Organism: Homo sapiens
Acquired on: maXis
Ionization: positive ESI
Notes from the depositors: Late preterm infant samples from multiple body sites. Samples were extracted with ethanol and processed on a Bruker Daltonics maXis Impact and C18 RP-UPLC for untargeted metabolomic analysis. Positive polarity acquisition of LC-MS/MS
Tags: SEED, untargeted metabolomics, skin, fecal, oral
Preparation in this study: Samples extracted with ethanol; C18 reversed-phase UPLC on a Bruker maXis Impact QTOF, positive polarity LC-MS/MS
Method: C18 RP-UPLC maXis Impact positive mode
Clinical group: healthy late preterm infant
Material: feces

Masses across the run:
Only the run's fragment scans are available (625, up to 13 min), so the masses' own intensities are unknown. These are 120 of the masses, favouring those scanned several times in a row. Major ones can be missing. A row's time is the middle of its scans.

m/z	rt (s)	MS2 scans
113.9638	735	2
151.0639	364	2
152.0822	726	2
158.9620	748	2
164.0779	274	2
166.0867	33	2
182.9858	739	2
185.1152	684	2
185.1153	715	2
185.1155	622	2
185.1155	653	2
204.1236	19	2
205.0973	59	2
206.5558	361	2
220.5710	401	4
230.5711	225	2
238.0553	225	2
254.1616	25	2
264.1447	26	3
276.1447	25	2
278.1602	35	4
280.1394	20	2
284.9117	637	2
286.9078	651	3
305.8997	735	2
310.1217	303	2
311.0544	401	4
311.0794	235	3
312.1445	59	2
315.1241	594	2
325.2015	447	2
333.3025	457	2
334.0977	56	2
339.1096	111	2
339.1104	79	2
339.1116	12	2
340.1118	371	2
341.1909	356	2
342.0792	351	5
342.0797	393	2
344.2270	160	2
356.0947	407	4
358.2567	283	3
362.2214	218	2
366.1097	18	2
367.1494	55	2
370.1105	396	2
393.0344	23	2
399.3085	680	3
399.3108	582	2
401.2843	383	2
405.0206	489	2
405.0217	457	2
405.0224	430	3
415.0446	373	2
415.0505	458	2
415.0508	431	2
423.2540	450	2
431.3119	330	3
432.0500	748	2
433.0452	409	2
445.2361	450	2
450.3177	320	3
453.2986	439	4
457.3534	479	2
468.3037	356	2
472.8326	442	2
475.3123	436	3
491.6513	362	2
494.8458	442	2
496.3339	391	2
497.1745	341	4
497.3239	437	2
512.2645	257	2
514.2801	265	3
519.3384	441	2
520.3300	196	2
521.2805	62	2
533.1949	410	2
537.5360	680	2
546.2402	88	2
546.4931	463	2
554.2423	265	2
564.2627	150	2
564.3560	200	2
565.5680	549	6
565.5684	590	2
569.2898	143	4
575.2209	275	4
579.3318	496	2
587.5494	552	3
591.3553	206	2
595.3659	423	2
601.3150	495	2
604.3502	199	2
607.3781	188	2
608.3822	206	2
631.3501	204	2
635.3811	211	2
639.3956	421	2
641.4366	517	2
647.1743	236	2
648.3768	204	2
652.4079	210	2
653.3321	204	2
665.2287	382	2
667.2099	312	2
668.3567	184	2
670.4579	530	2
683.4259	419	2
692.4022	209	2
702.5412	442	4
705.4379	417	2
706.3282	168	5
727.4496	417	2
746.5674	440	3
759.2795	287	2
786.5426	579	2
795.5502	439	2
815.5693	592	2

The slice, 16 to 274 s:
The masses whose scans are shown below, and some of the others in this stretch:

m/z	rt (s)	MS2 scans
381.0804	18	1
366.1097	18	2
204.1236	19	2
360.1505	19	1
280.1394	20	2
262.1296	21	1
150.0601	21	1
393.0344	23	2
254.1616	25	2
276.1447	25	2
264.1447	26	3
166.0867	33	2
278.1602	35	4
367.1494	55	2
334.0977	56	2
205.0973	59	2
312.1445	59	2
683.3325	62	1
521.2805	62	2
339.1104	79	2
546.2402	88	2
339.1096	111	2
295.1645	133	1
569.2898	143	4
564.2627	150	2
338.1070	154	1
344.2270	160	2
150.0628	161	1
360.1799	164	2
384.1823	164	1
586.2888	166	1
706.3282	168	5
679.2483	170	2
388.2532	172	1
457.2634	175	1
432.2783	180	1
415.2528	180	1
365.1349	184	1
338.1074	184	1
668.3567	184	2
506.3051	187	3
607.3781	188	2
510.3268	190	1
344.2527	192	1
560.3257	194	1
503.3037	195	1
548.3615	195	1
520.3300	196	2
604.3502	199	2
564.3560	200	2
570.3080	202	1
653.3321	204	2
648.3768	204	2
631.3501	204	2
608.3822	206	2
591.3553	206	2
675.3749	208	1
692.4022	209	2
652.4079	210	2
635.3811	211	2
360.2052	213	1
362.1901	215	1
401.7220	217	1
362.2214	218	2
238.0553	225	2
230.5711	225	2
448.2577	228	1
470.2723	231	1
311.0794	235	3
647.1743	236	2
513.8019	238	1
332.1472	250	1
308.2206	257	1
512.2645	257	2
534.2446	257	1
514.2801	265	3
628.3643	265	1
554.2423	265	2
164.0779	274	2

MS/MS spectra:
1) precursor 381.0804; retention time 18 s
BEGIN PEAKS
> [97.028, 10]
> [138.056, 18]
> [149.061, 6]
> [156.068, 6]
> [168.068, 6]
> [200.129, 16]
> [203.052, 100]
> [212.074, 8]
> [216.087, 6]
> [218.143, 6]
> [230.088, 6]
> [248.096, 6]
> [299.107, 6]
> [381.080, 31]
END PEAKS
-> Tentative formulas, best first: C14H19N2NaO7P+ 0.14.

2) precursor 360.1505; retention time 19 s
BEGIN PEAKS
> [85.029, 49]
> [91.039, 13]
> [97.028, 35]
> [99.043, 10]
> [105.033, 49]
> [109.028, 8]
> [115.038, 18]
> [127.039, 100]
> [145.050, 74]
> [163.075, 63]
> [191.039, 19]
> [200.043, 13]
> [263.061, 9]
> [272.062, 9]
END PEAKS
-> Likely formula C12H22O11 ([M+NH4]+, ion C12H26NO11+).
Peak assignments: 272.062 C7H14NO10+ loss of C5H12O | 263.061 C6H15O11+ loss of C6H11N | 163.075 C10H11O2+ | 145.050 C6H9O4+ | 127.039 C6H7O3+ | 115.038 C5H7O3+ | 109.028 C6H5O2+ | 105.033 C7H5O+ | 99.043 C5H7O2+ | 97.028 C5H5O2+ | 91.039 C3H7O3+ | 85.029 C4H5O2+

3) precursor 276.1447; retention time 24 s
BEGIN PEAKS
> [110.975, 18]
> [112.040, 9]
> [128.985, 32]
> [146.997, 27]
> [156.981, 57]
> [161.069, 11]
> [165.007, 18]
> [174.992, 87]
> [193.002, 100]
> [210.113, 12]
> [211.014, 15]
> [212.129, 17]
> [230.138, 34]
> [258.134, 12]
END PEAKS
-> The ion is C12H22NO6+. This scan alone may not settle the call. Some main peaks are unassigned, so the spectrum may be mixed.

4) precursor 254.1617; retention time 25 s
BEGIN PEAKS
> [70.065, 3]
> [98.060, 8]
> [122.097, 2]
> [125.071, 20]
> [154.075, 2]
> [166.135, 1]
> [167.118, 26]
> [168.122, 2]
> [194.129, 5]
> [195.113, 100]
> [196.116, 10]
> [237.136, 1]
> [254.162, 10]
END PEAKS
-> Tentatively Verpacamide A, NC(N)=NCCCC1NC(=O)C2CCCN2C1=O or a related isomer (C11H19N5O2, [M+H]+).
Peak assignments: 254.162 C11H20N5O2+ precursor | 195.113 C10H15N2O2+ loss of CH5N3 | 194.129 C10H16N3O+ loss of CH4N2O | 167.118 C9H15N2O+ loss of C2H5N3O | 125.071 C6H9N2O+ loss of C5H11N3O | 98.060 C5H8NO+ loss of C6H12N4O

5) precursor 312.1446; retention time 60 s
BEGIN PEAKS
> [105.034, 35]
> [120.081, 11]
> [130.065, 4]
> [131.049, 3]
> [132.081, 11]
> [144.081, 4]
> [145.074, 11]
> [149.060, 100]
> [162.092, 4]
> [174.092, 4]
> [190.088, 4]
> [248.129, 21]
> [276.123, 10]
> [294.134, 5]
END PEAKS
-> Likely formula C15H21NO6 ([M+H]+, ion C15H22NO6+).
Peak assignments: 294.134 C15H20NO5+ loss of H2O | 276.123 C15H18NO4+ loss of 2 H2O | 248.129 C14H18NO3+ loss of CH2O2 + H2O | 190.088 C11H12NO2+ loss of C4H10O4 | 174.092 C11H12NO+ loss of C4H10O5 | 149.060 C9H9O2+ loss of C6H13NO4 | 132.081 C9H10N+ loss of C6H12O6 | 120.081 C8H10N+ loss of C7H12O6 | 105.034 C7H5O+

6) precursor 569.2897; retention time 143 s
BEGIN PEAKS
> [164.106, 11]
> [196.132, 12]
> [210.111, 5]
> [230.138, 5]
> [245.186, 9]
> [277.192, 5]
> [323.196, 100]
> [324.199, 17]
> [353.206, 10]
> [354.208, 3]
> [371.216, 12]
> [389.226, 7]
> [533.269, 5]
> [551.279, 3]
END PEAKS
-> Tentative formulas, best first: C24H45N2O13+ 0.16.

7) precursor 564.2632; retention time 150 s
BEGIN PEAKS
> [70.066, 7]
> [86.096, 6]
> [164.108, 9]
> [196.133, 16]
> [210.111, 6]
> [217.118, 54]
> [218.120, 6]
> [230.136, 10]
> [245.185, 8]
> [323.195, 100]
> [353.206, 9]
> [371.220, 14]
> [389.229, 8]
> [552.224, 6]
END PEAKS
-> Fragments with one fitting formula: 86.096 C5H12N+, 70.066 C4H8N+.

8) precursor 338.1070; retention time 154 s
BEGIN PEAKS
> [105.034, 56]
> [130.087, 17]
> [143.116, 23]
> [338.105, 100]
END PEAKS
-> [M+Na]+ of C18H18O5; best candidate, uncertain: Diethylene glycol dibenzoate, O=C(OCCOCCOC(=O)c1ccccc1)c1ccccc1. What was isolated is the M+1 isotope of that ion.

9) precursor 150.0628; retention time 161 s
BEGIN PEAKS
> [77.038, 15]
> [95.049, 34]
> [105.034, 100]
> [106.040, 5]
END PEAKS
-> The ion is C9H9O2+. What was isolated is the M+1 isotope of that ion.

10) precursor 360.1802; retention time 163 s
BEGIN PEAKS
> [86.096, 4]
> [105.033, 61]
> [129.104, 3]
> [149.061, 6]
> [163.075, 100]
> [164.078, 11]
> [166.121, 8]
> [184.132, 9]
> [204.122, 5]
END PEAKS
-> Tentatively Di(propylene glycol) dibenzoate, CC(COCC(C)OC(=O)c1ccccc1)OC(=O)c1ccccc1 or a related isomer (C20H22O5, [M+NH4]+). Likely class: Benzene and substituted derivatives.
Structure candidates for C20H22O5 [M+NH4]+, most likely first: Di(propylene glycol) dibenzoate, CC(COCC(C)OC(=O)c1ccccc1)OC(=O)c1ccccc1 29% | 2-(2-benzoyloxypropoxy)propyl benzoate, CC(COC(=O)c1ccccc1)OCC(C)OC(=O)c1ccccc1 13% | 3-(3-benzoyloxypropoxy)propyl benzoate, O=C(OCCCOCCCOC(=O)c1ccccc1)c1ccccc1 9% | 2-(1-benzoyloxypropan-2-yloxy)propyl benzoate, CC(COC(=O)c1ccccc1)OC(C)COC(=O)c1ccccc1 8% | none of these 41%
Peak assignments: 204.122 C9H18NO4+ loss of C11H8O | 184.132 C10H18NO2+ loss of C10H8O3 | 166.121 C10H16NO+ loss of C10H10O4 | 163.075 C10H11O2+ loss of C10H15NO3 | 149.061 C9H9O2+ | 105.033 C7H5O+

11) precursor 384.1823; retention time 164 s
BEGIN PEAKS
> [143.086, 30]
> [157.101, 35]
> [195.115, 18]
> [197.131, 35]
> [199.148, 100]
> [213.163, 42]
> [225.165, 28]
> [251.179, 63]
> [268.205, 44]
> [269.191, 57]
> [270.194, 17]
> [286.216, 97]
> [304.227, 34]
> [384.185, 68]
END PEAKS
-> Likely formula C19H29NO5S ([M+H]+, ion C19H30NO5S+).
Peak assignments: 384.185 C19H30NO5S+ precursor | 304.227 C19H30NO2+ loss of SO3 | 286.216 C19H28NO+ loss of H2O4S | 269.191 C16H29OS+ loss of C3HNO4 | 213.163 C16H21+ loss of C3H9NO5S | 199.148 C15H19+ loss of C4H11NO5S | 197.131 C15H17+ | 195.115 C15H15+ | 157.101 C12H13+ | 143.086 C11H11+

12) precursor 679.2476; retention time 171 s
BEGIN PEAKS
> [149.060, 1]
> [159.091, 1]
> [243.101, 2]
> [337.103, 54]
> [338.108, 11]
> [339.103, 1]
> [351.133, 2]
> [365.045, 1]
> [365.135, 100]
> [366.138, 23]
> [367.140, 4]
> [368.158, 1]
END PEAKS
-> Tentative formulas, best first: C40H39O10+ 0.16.

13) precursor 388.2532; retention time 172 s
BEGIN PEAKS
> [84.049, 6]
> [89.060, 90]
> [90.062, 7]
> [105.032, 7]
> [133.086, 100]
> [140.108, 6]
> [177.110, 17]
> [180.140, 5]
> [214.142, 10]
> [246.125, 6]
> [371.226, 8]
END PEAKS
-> [M+NH4]+ of C16H34O9, probably Octaethylene glycol, OCCOCCOCCOCCOCCOCCOCCOCCO. Likely class: Organooxygen compounds.
Structure candidates for C16H34O9 [M+NH4]+, most likely first: Octaethylene glycol, OCCOCCOCCOCCOCCOCCOCCOCCO 87% | none of these 13%
Peak assignments: 371.226 C16H35O9+ loss of NH3 | 180.140 C11H18NO+ | 177.110 C8H17O4+ from *CCOCCOCCOCCO | 133.086 C6H13O3+ from *CCOCCOCCO | 105.032 C7H5O+ | 89.060 C4H9O2+ from *CCOCCO

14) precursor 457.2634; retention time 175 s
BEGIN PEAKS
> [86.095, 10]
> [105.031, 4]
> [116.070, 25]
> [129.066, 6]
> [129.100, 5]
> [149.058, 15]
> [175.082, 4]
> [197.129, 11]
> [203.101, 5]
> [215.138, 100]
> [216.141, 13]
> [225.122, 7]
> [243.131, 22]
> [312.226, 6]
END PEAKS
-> Likely formula C21H36N4O7 ([M+H]+, ion C21H37N4O7+). Likely class: Carboxylic acids and derivatives.
Structure candidates for C21H36N4O7 [M+H]+, most likely first: CCC(C)C(NC(=O)C(N)CCC(=O)O)C(=O)NC(C(=O)N1CCCC1C(=O)O)C(C)C (in silico) 8% | CC(C)CC(NC(=O)C(N)CCC(=O)O)C(=O)NC(C(=O)N1CCCC1C(=O)O)C(C)C (in silico) 6% | none of these 86%
Peak assignments: 312.226 C16H30N3O3+ loss of C5H7NO4 | 225.122 C11H17N2O3+ | 215.138 C10H19N2O3+ | 203.101 C8H15N2O4+ | 197.129 C10H17N2O2+ | 175.082 C5H11N4O3+ | 149.058 C9H9O2+ | 129.066 C5H9N2O2+ | 116.070 C5H10NO2+ | 105.031 C2H5N2O3+ | 86.095 C5H12N+

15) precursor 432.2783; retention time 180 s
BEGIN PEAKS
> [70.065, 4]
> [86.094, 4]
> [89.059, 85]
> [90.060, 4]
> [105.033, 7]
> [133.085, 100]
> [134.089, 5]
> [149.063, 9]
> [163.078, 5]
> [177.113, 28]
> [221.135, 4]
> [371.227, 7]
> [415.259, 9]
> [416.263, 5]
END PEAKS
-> [M+NH4]+ of C18H38O10, probably Nonaethylene glycol, OCCOCCOCCOCCOCCOCCOCCOCCOCCO. Likely class: Organooxygen compounds.
Structure candidates for C18H38O10 [M+NH4]+, most likely first: Nonaethylene glycol, OCCOCCOCCOCCOCCOCCOCCOCCOCCO 86% | none of these 14%
Peak assignments: 371.227 C16H35O9+ from *OCCOCCOCCOCCOCCOCCOCCOCCO | 177.113 C8H17O4+ from *CCOCCOCCOCCO | 133.085 C6H13O3+ from *CCOCCOCCO | 105.033 C7H5O+ | 89.059 C4H9O2+ from *CCOCCO

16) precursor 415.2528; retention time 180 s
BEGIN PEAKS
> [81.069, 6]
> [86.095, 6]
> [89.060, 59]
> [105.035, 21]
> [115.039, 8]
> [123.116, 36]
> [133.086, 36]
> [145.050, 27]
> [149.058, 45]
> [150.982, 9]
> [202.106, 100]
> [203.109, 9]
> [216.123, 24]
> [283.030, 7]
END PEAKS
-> Appears at about the same time as scan 15, and together they fit one molecule, C18H38O10, as [M+NH4]+ there and [M+H]+ here. The ion is then C18H39O10+.
Peak assignments: 149.058 C9H9O2+ | 145.050 C6H9O4+ | 133.086 C6H13O3+ | 123.116 C9H15+ | 115.039 C5H7O3+ | 105.035 C7H5O+ | 89.060 C4H9O2+ | 81.069 C6H9+

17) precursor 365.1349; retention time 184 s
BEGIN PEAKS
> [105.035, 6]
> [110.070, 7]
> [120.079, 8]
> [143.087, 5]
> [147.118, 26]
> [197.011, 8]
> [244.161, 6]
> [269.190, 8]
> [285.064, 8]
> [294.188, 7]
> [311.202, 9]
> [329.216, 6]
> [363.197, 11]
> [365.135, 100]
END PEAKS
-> Best ion formula, uncertain: C20H22NaO5+. This scan alone may not settle the call.

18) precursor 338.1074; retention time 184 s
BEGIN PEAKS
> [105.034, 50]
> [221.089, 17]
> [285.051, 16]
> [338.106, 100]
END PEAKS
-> [M+Na]+ of C18H18O5; best candidate, uncertain: Diethylene glycol dibenzoate, O=C(OCCOCCOC(=O)c1ccccc1)c1ccccc1. What was isolated is the M+1 isotope of that ion.

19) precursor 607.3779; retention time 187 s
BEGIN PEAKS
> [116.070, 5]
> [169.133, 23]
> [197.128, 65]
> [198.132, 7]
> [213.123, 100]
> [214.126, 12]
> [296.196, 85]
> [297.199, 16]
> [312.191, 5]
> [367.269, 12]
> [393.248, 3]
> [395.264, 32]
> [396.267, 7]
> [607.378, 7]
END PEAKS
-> Tentatively CC(C)C(NC(=O)C1CCCN1)C(=O)NC(C(=O)NC(C(=O)N1CCCC1C(=O)N1CCCC1C(=O)O)C(C)C)C(C)C or a related isomer (C30H50N6O7, [M+H]+). Likely class: Polypeptides.
Peak assignments: 607.378 C30H51N6O7+ precursor | 296.196 C15H26N3O3+ | 213.123 C10H17N2O3+ | 197.128 C10H17N2O2+ | 169.133 C9H17N2O+ | 116.070 C5H10NO2+

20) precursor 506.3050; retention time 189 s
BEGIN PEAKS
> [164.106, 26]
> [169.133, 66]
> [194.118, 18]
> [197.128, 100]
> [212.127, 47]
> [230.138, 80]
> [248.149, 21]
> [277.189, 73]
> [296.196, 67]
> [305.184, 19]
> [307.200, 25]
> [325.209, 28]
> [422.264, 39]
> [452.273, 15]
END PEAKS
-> Neutral losses: 3 H2O to 452.273.

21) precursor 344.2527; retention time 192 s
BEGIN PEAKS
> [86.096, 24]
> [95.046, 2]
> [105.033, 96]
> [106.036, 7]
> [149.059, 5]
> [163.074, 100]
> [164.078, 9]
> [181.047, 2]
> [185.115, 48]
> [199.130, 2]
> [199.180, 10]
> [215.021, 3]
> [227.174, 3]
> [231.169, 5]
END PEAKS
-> Likely formula C17H33N3O4 ([M+H]+, ion C17H34N3O4+). This scan alone may not settle the call.
Structure candidates for C17H33N3O4 [M+H]+, most likely first: Leu-Leu-Val, CC(C)CC(N)C(=O)NC(CC(C)C)C(=O)NC(C(=O)O)C(C)C 5% | Ile-Leu-Val, CCC(C)C(N)C(=O)NC(CC(C)C)C(=O)NC(C(=O)O)C(C)C 3% | Leu-Ile-Val, CCC(C)C(NC(=O)C(N)CC(C)C)C(=O)NC(C(=O)O)C(C)C 3% | none of these 89%
Peak assignments: 231.169 C11H23N2O3+ loss of C6H11NO | 199.180 C11H23N2O+ loss of C6H11NO3 | 163.074 C10H11O2+ | 149.059 C9H9O2+ | 105.033 C7H5O+ | 86.096 C5H12N+

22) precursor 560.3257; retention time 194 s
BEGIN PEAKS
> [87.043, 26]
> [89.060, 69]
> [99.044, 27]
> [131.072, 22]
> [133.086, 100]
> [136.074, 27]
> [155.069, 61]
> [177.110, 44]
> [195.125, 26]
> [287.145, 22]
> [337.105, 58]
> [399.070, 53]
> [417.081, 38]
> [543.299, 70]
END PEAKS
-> The ion is C24H50NO13+. This scan alone may not settle the call.
Peak assignments: 543.299 C24H47O13+ loss of NH3 | 177.110 C8H17O4+ | 155.069 C8H11O3+ | 133.086 C6H13O3+ | 99.044 C5H7O2+ | 89.060 C4H9O2+ | 87.043 C4H7O2+

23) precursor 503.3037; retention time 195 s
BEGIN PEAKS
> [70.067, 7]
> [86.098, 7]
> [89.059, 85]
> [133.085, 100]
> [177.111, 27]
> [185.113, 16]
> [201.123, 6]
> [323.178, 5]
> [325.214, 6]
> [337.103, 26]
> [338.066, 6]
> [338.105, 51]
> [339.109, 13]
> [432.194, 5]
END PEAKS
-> [M+H]+ of C22H46O12, probably undecaethylene glycol, OCCOCCOCCOCCOCCOCCOCCOCCOCCOCCOCCO. This scan alone may not settle the call.
Structure candidates for C22H46O12 [M+H]+, most likely first: undecaethylene glycol, OCCOCCOCCOCCOCCOCCOCCOCCOCCOCCOCCO 79% | none of these 21%
Peak assignments: 177.111 C8H17O4+ from *CCOCCOCCOCCO | 133.085 C6H13O3+ from *CCOCCOCCO | 89.059 C4H9O2+ from *CCOCCO

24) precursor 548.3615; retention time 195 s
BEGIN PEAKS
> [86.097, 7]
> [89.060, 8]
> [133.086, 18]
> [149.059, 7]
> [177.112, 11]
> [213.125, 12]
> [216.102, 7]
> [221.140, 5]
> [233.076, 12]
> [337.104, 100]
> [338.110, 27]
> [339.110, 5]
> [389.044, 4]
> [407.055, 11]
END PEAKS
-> Best ion formula, uncertain: C24H54NO12+. This scan alone may not settle the call. Some main peaks are unassigned, so the spectrum may be mixed.

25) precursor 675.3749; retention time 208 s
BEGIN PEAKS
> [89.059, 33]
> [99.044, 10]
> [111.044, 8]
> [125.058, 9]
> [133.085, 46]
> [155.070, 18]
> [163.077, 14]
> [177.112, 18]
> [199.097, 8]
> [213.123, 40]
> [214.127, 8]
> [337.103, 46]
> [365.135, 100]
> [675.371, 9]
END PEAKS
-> The ion is C30H59O16+. This ion alone may not settle the call.
Peak assignments: 675.371 C30H59O16+ precursor | 199.097 C10H15O4+ | 177.112 C8H17O4+ | 163.077 C10H11O2+ | 155.070 C8H11O3+ | 133.085 C6H13O3+ | 125.058 C7H9O2+ | 111.044 C6H7O2+ | 99.044 C5H7O2+ | 89.059 C4H9O2+

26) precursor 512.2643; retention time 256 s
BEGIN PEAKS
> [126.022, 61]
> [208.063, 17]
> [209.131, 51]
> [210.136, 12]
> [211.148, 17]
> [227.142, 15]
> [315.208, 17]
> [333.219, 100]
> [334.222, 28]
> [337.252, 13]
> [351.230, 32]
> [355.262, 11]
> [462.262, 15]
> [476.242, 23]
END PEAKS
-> Level 3: related to the [M+H]+ ion of a known compound, CC(CCC(=O)NCCS(=O)(=O)O)C1CCC2C3C(O)CC4CC(=O)CCC4(C)C3CC(O)C12C, with -H2 (-2.0157 Da). Ion C26H42NO7S+, neutral C26H41NO7S. Treat the relationship as a lead only.
Peak assignments: 476.242 C26H38NO5S+ loss of 2 H2O | 351.230 C24H31O2+ | 333.219 C24H29O+ | 315.208 C24H27+ | 227.142 C16H19O+ | 211.148 C16H19+ | 209.131 C16H17+ | 208.063 C7H14NO4S+ | 126.022 C2H8NO3S+

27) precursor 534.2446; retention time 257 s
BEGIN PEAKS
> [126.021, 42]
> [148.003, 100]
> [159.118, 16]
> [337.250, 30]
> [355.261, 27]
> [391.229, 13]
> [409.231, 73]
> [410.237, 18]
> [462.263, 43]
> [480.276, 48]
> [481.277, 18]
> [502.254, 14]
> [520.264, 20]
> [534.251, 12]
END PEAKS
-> Appears at about the same time as scan 26, and together they fit one molecule, C26H41NO7S, as [M+H]+ there and [M+Na]+ here. The ion is then C26H41NNaO7S+.
Structure candidates for C26H41NO7S [M+Na]+, most likely first: CC(CCC(=O)NCCS(=O)(=O)O)C1CCC2C3C(=O)CC4CC(O)CCC4(C)C3CC(=O)C12C (in silico) 11% | none of these 89%
Peak assignments: 534.251 C26H41NNaO7S+ precursor | 409.231 C24H34NaO4+ loss of C2H7NO3S | 159.118 C12H15+ | 126.021 C2H8NO3S+

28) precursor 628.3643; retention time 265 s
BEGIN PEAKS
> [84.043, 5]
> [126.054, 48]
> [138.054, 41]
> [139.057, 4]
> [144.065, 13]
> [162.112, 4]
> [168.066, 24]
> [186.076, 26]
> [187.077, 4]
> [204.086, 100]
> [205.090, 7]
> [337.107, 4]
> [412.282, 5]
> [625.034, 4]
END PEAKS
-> Likely formula C32H53NO11 ([M+H]+, ion C32H54NO11+).
Peak assignments: 337.107 C20H17O5+ | 204.086 C8H14NO5+ | 186.076 C8H12NO4+ | 168.066 C8H10NO3+ | 144.065 C6H10NO3+ | 138.054 C7H8NO2+ | 126.054 C6H8NO2+ | 84.043 C4H6NO+

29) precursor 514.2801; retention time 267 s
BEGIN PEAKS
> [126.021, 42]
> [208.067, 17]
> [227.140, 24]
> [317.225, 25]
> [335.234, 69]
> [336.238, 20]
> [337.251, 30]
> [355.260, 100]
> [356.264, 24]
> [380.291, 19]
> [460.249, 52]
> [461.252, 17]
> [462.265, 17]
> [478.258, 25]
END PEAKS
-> Likely formula C26H43NO7S ([M+H]+, ion C26H44NO7S+). Likely class: Steroids and steroid derivatives.
Structure candidates for C26H43NO7S [M+H]+, most likely first: 7-oxo-taurodeoxycholate, CC(CCC(=O)NCCS(=O)(=O)O)C1CCC2C3C(=O)CC4CC(O)CCC4(C)C3CC(O)C12C 9% | CC(CCC(=O)NCCS(=O)(=O)O)C1CCC23C4C(CC(O)C12C)C1(C)CCC(O)CC1CC43O 3% | none of these 88%
Peak assignments: 478.258 C26H40NO5S+ loss of 2 H2O | 460.249 C26H38NO4S+ loss of 3 H2O | 355.260 C24H35O2+ | 337.251 C24H33O+ | 335.234 C24H31O+ | 317.225 C24H29+ | 227.140 C16H19O+ | 126.021 C2H8NO3S+

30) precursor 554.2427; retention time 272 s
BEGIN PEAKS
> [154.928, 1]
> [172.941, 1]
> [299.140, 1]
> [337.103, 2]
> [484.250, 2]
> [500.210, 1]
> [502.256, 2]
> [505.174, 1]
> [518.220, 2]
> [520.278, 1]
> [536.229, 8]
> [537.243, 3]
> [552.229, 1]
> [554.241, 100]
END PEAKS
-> Neutral losses: 2 H2O to 518.220, 3 H2O to 500.210. Tentative formulas, best first: C22H47NNaO7P2S+ 0.11.

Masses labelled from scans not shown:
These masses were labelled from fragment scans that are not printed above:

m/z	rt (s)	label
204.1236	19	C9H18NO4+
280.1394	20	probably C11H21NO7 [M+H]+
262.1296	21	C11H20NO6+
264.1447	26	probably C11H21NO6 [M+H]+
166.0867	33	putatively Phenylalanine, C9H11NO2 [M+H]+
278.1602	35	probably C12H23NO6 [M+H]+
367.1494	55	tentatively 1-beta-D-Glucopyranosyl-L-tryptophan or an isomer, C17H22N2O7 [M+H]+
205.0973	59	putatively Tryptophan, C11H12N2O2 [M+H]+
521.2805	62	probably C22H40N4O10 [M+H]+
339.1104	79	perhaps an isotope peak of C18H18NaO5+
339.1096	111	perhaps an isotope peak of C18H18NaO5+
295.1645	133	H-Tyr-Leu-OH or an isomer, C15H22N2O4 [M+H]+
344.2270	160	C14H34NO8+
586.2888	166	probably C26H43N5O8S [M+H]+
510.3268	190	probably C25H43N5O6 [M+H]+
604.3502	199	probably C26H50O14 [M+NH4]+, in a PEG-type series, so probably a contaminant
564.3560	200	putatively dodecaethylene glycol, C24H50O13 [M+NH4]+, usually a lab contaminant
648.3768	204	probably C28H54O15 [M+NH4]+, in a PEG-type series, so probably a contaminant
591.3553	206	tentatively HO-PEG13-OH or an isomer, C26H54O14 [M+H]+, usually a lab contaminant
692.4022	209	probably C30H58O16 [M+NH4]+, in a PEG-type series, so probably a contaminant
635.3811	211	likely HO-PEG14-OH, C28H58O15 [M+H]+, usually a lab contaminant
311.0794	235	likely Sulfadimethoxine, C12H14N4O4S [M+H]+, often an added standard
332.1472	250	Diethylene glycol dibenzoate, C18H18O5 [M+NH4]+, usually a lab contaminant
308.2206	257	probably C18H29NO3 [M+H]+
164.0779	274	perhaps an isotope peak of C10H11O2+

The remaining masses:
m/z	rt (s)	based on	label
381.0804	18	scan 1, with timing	probably [M+K]+ of the molecule that gives 360.1505 (C12H22O11)
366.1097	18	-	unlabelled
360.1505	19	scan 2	probably C12H22O11 [M+NH4]+
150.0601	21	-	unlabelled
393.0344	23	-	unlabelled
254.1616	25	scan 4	tentatively Verpacamide A or an isomer, C11H19N5O2 [M+H]+
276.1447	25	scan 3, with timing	probably C12H22NO6+ (the spectrum may be mixed), though it may just be [M+Na]+ of the molecule that gives 254.1616 (tentatively Verpacamide A or an isomer)
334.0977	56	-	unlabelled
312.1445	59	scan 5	probably C15H21NO6 [M+H]+
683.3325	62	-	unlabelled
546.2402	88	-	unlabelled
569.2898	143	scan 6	unlabelled
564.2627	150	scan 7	unlabelled
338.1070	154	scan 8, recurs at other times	perhaps an isotope peak of C18H18NaO5+ (perhaps background, or a peak's tail)
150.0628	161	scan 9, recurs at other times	perhaps an isotope peak of C9H9O2+ (perhaps background, or a peak's tail)
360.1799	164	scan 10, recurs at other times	tentatively Di(propylene glycol) dibenzoate or an isomer, C20H22O5 [M+NH4]+, usually a lab contaminant (perhaps background, or a peak's tail)
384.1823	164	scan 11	probably C19H29NO5S [M+H]+
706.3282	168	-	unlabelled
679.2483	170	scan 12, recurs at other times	unlabelled (perhaps background, or a peak's tail)
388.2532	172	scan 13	likely Octaethylene glycol, C16H34O9 [M+NH4]+, usually a lab contaminant
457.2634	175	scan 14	probably C21H36N4O7 [M+H]+
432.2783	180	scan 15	likely Nonaethylene glycol, C18H38O10 [M+NH4]+, usually a lab contaminant
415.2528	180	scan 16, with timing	probably [M+H]+ of the molecule that gives 432.2783 (likely Nonaethylene glycol), usually a lab contaminant
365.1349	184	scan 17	tentatively C20H22NaO5+
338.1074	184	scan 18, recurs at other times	perhaps an isotope peak of C18H18NaO5+ (perhaps background, or a peak's tail)
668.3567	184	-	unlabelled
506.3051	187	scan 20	unlabelled
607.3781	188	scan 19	tentatively CC(C)C(NC(=O)C1CCCN1)C(=O)NC(C(=O)NC(C(=O)N1CCCC1C(=O)N1CCCC1C(=O)O)C(C)C)C(C)C or an isomer, C30H50N6O7 [M+H]+
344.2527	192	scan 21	probably C17H33N3O4 [M+H]+
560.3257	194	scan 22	probably C24H50NO13+, in a PEG-type series, so probably a contaminant
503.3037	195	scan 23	likely undecaethylene glycol, C22H46O12 [M+H]+, usually a lab contaminant
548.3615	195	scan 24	tentatively C24H54NO12+ (the spectrum may be mixed)
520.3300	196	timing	probably [M+NH4]+ of the molecule that gives 503.3037 (likely undecaethylene glycol), usually a lab contaminant
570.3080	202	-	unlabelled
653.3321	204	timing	probably [M+Na]+ of the molecule that gives 648.3768 (C28H54O15), in a PEG-type series, so probably a contaminant
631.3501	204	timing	probably [M+H]+ of the molecule that gives 648.3768 (C28H54O15), in a PEG-type series, so probably a contaminant
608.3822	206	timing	probably [M+NH4]+ of the molecule that gives 591.3553 (tentatively HO-PEG13-OH or an isomer), usually a lab contaminant
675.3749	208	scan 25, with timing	probably [M+H]+ of the molecule that gives 692.4022 (C30H58O16), in a PEG-type series, so probably a contaminant
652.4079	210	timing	probably [M+NH4]+ of the molecule that gives 635.3811 (likely HO-PEG14-OH), usually a lab contaminant
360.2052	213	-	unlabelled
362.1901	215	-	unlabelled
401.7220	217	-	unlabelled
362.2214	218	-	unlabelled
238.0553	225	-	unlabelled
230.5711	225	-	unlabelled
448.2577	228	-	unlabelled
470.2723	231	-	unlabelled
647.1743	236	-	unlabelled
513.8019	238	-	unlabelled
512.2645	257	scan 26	probably C26H41NO7S [M+H]+
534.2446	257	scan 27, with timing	probably [M+Na]+ of the molecule that gives 512.2645 (C26H41NO7S)
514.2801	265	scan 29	probably C26H43NO7S [M+H]+
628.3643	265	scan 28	probably C32H53NO11 [M+H]+
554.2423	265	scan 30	unlabelled

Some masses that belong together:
- At 19 s, 2 masses probably come from one molecule, C12H22O11: 360.1505 [M+NH4]+ and 381.0804 [M+K]+.
- At 180 s, 2 masses probably come from one molecule, likely Nonaethylene glycol (C18H38O10), usually a lab contaminant: 432.2783 [M+NH4]+ and 415.2528 [M+H]+.
- At 195 s, 2 masses probably come from one molecule, likely undecaethylene glycol (C22H46O12), usually a lab contaminant: 503.3037 [M+H]+ and 520.3300 [M+NH4]+.
- At 204 s, 3 masses probably come from one molecule, C28H54O15, in a PEG-type series, so probably a contaminant: 648.3768 [M+NH4]+, 631.3501 [M+H]+ and 653.3321 [M+Na]+.
- At 206 s, 2 masses probably come from one molecule, tentatively HO-PEG13-OH or an isomer (C26H54O14), usually a lab contaminant: 591.3553 [M+H]+ and 608.3822 [M+NH4]+.
- At 209 s, 2 masses probably come from one molecule, C30H58O16, in a PEG-type series, so probably a contaminant: 692.4022 [M+NH4]+ and 675.3749 [M+H]+.
- At 211 s, 2 masses probably come from one molecule, likely HO-PEG14-OH (C28H58O15), usually a lab contaminant: 635.3811 [M+H]+ and 652.4079 [M+NH4]+.
- At 257 s, 2 masses probably come from one molecule, C26H41NO7S: 512.2645 [M+H]+ and 534.2446 [M+Na]+.